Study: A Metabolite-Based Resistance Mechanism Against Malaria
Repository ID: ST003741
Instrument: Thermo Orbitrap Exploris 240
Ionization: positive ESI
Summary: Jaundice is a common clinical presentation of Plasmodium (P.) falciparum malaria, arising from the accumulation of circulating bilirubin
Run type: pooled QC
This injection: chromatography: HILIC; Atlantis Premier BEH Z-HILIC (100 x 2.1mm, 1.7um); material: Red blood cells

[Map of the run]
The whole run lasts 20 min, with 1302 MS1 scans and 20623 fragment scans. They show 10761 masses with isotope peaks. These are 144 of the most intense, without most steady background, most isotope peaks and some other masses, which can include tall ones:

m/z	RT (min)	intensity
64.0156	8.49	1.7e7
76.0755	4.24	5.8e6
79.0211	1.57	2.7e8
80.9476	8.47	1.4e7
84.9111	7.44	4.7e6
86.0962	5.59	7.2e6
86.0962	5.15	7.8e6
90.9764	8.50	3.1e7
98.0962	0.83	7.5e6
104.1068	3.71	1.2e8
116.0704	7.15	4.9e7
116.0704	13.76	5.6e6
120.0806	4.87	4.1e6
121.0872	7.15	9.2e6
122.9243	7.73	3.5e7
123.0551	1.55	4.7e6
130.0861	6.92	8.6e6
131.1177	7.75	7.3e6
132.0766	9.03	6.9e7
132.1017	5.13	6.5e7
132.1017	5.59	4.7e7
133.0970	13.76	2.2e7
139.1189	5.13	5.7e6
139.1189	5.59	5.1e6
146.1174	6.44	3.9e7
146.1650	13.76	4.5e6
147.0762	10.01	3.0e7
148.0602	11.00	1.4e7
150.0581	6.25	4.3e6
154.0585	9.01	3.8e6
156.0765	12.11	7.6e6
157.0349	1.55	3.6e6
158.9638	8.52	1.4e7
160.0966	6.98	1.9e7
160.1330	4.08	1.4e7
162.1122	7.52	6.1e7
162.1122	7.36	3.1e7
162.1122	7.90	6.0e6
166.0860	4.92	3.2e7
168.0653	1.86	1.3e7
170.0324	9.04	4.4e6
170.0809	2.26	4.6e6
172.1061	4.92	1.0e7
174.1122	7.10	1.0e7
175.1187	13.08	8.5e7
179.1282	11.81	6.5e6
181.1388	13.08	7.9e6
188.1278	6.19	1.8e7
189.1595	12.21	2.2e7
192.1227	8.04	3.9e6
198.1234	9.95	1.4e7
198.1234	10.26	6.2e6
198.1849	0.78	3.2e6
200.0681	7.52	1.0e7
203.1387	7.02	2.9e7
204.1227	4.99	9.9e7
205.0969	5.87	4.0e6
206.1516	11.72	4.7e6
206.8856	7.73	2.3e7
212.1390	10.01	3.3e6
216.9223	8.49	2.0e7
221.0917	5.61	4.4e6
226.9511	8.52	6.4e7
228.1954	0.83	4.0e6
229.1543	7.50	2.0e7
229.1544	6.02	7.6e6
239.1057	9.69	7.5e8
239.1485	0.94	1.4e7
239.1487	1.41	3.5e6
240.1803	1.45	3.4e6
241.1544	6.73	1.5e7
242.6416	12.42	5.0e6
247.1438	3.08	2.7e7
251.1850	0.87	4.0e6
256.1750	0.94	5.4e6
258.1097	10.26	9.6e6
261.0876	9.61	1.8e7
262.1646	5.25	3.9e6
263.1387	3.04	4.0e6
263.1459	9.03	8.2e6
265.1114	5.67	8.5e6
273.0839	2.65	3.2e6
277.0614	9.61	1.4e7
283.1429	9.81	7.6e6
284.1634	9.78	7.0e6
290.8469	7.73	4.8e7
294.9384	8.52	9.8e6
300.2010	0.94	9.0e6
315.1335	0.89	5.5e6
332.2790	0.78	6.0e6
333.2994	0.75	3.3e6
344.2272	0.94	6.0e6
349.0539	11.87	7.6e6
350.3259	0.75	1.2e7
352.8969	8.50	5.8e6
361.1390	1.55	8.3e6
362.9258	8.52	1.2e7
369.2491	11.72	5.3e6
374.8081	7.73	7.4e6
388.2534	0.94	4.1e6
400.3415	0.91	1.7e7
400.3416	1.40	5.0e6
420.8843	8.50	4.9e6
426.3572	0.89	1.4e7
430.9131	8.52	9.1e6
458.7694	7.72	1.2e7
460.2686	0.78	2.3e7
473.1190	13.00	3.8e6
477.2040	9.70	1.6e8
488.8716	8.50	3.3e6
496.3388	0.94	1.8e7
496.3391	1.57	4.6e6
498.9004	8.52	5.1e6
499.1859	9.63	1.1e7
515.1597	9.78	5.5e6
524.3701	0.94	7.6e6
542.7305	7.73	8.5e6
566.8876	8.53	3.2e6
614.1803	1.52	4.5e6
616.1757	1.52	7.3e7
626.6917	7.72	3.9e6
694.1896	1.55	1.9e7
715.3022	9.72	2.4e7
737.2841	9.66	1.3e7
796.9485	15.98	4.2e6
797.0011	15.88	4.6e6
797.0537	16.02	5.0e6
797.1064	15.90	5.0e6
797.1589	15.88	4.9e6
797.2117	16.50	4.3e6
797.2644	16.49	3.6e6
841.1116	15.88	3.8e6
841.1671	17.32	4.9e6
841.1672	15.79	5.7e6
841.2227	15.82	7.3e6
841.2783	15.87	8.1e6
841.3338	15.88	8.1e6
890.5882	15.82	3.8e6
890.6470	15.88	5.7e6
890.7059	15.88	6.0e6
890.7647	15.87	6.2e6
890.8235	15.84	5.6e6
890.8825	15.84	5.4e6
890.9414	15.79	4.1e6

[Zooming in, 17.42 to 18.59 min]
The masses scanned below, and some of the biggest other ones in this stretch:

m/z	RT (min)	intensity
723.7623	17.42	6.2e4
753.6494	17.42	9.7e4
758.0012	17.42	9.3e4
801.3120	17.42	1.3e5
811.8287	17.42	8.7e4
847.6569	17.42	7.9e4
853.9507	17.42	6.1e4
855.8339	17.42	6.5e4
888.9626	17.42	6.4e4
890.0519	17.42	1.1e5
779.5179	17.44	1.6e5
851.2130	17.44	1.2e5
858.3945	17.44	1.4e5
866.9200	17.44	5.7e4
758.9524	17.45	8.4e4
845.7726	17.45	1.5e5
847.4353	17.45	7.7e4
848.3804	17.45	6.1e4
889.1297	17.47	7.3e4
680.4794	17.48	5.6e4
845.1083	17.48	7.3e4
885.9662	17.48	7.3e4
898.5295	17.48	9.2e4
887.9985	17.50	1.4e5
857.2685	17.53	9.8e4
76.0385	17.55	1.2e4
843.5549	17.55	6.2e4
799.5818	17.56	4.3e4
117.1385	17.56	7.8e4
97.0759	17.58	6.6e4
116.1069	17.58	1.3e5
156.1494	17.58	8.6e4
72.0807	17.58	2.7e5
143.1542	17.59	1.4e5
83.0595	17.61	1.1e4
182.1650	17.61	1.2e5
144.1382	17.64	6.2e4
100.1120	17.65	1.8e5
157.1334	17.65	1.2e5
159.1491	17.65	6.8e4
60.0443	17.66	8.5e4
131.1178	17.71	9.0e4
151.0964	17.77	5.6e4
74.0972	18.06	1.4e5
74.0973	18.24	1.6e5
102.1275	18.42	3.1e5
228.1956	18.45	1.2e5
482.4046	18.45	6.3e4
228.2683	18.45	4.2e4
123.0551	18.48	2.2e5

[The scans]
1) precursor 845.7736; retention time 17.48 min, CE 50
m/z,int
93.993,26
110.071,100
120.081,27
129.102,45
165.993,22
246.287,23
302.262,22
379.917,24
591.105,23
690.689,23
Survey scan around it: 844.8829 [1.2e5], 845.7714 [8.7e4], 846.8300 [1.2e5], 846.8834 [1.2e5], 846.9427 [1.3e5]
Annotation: By mass alone: 129.102 C6H13N2O+, 120.081 C8H10N+, 110.071 C5H8N3+. Commonly read as 120.081 (phenylalanine immonium), 110.071 (histidine immonium), though other structures fit. The spectrum may be mixed.

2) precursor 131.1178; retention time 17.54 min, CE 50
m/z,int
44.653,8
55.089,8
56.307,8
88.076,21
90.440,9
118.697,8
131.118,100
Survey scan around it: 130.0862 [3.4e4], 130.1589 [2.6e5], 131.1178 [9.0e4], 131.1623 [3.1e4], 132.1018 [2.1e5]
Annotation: Ion formula C6H15N2O+; adduct and structure open. A better scan would help confirm this.

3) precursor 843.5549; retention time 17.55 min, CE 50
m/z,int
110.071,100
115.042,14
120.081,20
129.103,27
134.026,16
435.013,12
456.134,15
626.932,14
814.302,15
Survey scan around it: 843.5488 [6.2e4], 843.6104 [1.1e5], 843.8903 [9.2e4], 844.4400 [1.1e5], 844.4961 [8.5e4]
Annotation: By mass alone: 120.081 C8H10N+, 110.071 C5H8N3+. Commonly read as 120.081 (phenylalanine immonium), 110.071 (histidine immonium), though other structures fit. The spectrum may be mixed.

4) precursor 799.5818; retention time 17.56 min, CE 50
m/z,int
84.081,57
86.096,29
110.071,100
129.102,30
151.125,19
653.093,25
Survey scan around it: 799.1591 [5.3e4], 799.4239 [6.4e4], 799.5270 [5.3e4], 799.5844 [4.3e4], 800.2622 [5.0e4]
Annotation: By mass alone: 129.102 C6H13N2O+, 110.071 C5H8N3+, 86.096 C5H12N+, 84.081 C5H10N+. Commonly read as 110.071 (histidine immonium), 86.096 (leucine or isoleucine immonium), 84.081 (lysine or pipecolate immonium), though other structures fit. The spectrum may be mixed.

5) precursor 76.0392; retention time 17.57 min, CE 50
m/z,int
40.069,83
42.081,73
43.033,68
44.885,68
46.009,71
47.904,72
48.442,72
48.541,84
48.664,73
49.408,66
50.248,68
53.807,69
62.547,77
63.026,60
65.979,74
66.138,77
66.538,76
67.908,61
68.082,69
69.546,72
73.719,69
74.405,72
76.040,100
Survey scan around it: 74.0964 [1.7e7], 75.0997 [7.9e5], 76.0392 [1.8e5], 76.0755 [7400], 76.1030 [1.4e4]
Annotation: Ion formula probably C2H6NO2+. Some main peaks are unassigned, so the spectrum may be mixed.

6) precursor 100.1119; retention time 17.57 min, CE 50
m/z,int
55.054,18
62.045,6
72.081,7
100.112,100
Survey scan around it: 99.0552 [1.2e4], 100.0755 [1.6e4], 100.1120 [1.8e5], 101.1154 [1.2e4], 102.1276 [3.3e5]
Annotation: C6H14N+; most likely C6H13N as [M+H]+. No structure assigned. (p = 0.83).
Annotated peaks:
55.054: C4H7+ (loss of C2H7N)
72.081: C4H10N+ (loss of C2H4)
100.112: C6H14N+ precursor
Possible structures for C6H13N [M+H]+ (probability):
Hexamethyleneimine, C1CCCNCC1 0.18
1,2-dimethylcyclobutan-1-amine, CC1CCC1(C)N 0.08
2,3-dimethylcyclobutan-1-amine, CC1CC(N)C1C 0.03
something else 0.71

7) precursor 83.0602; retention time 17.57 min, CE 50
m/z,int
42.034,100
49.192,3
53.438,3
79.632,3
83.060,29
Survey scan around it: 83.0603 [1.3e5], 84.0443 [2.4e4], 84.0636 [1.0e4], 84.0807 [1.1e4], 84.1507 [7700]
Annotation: Ion formula C4H7N2+; adduct and structure open. A better scan would help confirm this. (p = 0.98).
Annotated peaks:
42.034: C2H4N+ (loss of C2H3N)
83.060: C4H7N2+ precursor

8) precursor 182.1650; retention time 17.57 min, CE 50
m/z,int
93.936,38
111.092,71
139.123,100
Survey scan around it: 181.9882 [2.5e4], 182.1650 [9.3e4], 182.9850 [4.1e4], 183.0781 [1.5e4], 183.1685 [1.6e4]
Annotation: C10H20N3+; most likely C10H19N3 as [M+H]+. No structure assigned. (p = 0.78).
Annotated peaks:
111.092: C6H11N2+ (loss of C4H9N)
139.123: C8H15N2+ (loss of C2H5N)

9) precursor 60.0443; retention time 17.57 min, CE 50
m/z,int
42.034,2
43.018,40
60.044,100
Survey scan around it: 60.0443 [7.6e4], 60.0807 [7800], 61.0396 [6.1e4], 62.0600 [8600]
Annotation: Ion formula C2H6NO+; adduct and structure open. (p = 1.00).
Annotated peaks:
42.034: C2H4N+ (loss of H2O)
43.018: C2H3O+ (loss of NH3)
60.044: C2H6NO+ precursor

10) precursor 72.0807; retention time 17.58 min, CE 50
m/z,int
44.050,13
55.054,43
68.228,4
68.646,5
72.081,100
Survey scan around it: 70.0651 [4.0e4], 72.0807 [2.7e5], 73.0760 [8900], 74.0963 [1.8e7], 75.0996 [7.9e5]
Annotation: C4H10N+; most likely C4H9N as [M+H]+. No structure assigned. (p = 0.88).
Annotated peaks:
44.050: C2H6N+ (loss of C2H4)
55.054: C4H7+ (loss of NH3)
72.081: C4H10N+ precursor
Possible structures (probability):
Pyrrolidine, C1CCNC1 as [M+H]+ 0.22
1-aminobutan-2-ol, CCC(O)CN as [M+H-H2O]+ 0.03
something else 0.75

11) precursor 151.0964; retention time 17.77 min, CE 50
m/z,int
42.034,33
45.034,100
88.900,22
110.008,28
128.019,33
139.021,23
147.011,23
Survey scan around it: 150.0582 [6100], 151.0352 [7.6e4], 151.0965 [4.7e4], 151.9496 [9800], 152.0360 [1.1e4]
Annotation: [M+H]+ of C6H14O4; best candidate, uncertain: Triethylene glycol, OCCOCCOCCO. Some main peaks are unassigned, so the spectrum may be mixed. The spectrum may be mixed.

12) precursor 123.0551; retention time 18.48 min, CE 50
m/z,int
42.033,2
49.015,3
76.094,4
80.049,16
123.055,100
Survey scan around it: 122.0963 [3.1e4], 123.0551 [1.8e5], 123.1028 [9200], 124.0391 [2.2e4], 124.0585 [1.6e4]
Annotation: C6H7N2O+; most likely C6H6N2O as [M+H]+. No structure assigned. (p = 0.84).
Annotated peaks:
80.049: C5H6N+ (loss of HNCO)
123.055: C6H7N2O+ precursor
Possible structures for C6H6N2O [M+H]+ (probability):
Nicotinamide, NC(=O)c1cccnc1 0.43
Isonicotinamide, NC(=O)c1ccncc1 0.11
4H-pyrrolo[1,2-e][1,2,5]oxadiazine, C1=NOc2cccn2C1 0.05
something else 0.41

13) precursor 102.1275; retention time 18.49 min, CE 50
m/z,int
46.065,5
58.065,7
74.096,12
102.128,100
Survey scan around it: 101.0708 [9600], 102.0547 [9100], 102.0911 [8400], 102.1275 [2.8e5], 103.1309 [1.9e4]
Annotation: Likely Triethylamine, CCN(CC)CC (C6H15N, [M+H]+). (p = 0.71).
Annotated peaks:
46.065: C2H8N+ (loss of C4H8)
58.065: C3H8N+ (loss of C3H8)
74.096: C4H12N+ (loss of C2H4)
102.128: C6H16N+ precursor
Possible structures for C6H15N [M+H]+ (probability):
Triethylamine, CCN(CC)CC 0.71
something else 0.29

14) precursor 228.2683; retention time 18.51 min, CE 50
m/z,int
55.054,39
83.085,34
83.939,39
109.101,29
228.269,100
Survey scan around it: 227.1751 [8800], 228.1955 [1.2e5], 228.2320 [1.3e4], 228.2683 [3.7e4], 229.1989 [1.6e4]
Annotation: Ion formula probably C15H34N+. (p = 0.62) The spectrum may be mixed.
Annotated peaks:
55.054: C4H7+
83.085: C6H11+
228.269: C15H34N+ precursor

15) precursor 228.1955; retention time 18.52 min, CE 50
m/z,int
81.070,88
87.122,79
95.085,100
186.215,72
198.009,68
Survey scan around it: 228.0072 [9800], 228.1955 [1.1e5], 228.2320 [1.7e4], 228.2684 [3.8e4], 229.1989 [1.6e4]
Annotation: Ion formula C13H26NO2+; adduct and structure open.

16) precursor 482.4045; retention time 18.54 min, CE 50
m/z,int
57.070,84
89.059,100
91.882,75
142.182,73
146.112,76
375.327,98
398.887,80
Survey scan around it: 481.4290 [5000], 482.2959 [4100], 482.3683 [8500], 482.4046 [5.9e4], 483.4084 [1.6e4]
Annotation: Ion formula probably C25H56NO7+. A better scan would help confirm this. Some main peaks are unassigned, so the spectrum may be mixed.

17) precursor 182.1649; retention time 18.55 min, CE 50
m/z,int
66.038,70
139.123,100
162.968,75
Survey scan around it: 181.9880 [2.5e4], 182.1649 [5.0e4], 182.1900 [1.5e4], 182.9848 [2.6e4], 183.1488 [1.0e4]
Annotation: Ion formula probably C10H20N3+. The spectrum may be mixed.

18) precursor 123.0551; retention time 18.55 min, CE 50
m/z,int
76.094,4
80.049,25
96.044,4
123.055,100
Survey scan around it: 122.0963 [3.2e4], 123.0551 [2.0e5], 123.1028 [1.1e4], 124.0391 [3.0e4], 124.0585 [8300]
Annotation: [M+H]+ of C6H6N2O; best candidate, uncertain: Nicotinamide, NC(=O)c1cccnc1. (p = 0.51).
Annotated peaks:
80.049: C5H6N+ (loss of HNCO)
96.044: C5H6NO+ (loss of HCN)
123.055: C6H7N2O+ precursor
Possible structures for C6H6N2O [M+H]+ (probability):
Nicotinamide, NC(=O)c1cccnc1 0.51
Isonicotinamide, NC(=O)c1ccncc1 0.10
something else 0.39

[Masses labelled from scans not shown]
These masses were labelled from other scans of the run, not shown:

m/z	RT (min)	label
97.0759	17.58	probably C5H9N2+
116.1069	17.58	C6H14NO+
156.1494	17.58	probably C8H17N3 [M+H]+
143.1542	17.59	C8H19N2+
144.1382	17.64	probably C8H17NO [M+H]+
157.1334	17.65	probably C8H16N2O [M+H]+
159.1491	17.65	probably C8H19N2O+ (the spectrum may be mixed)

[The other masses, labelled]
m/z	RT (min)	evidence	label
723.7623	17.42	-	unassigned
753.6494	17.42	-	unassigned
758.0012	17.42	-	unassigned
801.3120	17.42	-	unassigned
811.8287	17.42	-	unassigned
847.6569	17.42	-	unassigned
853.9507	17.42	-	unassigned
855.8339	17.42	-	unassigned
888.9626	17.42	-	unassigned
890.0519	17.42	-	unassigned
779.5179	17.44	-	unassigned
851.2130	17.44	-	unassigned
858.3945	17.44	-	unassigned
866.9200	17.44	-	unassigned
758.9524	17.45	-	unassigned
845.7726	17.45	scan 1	unassigned
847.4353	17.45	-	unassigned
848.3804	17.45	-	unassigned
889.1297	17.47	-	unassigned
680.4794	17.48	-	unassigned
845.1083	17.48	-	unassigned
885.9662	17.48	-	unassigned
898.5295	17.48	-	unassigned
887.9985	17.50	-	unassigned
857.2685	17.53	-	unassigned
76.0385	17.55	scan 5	tentatively C2H6NO2+ (the spectrum may be mixed)
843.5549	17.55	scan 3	unassigned
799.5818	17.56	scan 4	unassigned
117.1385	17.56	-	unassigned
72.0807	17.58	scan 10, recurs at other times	probably C4H9N [M+H]+ (perhaps background, or a peak's tail)
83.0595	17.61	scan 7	probably C4H7N2+
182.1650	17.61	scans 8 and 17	probably C10H19N3 [M+H]+
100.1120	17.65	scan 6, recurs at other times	probably C6H13N [M+H]+ (perhaps background, or a peak's tail)
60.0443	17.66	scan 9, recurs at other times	C2H6NO+ (perhaps background, or a peak's tail)
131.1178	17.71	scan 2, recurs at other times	probably C6H15N2O+ (perhaps background, or a peak's tail)
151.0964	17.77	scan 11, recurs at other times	tentatively Triethylene glycol, C6H14O4 [M+H]+ (the spectrum may be mixed), usually a lab contaminant (perhaps background, or a peak's tail)
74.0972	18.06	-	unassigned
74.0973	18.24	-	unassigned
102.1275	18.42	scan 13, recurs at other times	likely Triethylamine, C6H15N [M+H]+, usually a lab contaminant (perhaps background, or a peak's tail)
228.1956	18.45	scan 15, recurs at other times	probably C13H26NO2+ (perhaps background, or a peak's tail)
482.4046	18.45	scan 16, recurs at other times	tentatively C25H56NO7+ (the spectrum may be mixed) (perhaps background, or a peak's tail)
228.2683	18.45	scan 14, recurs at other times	tentatively C15H34N+ (the spectrum may be mixed) (perhaps background, or a peak's tail)
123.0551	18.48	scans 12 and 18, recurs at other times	tentatively Nicotinamide, C6H6N2O [M+H]+ (perhaps background, or a peak's tail)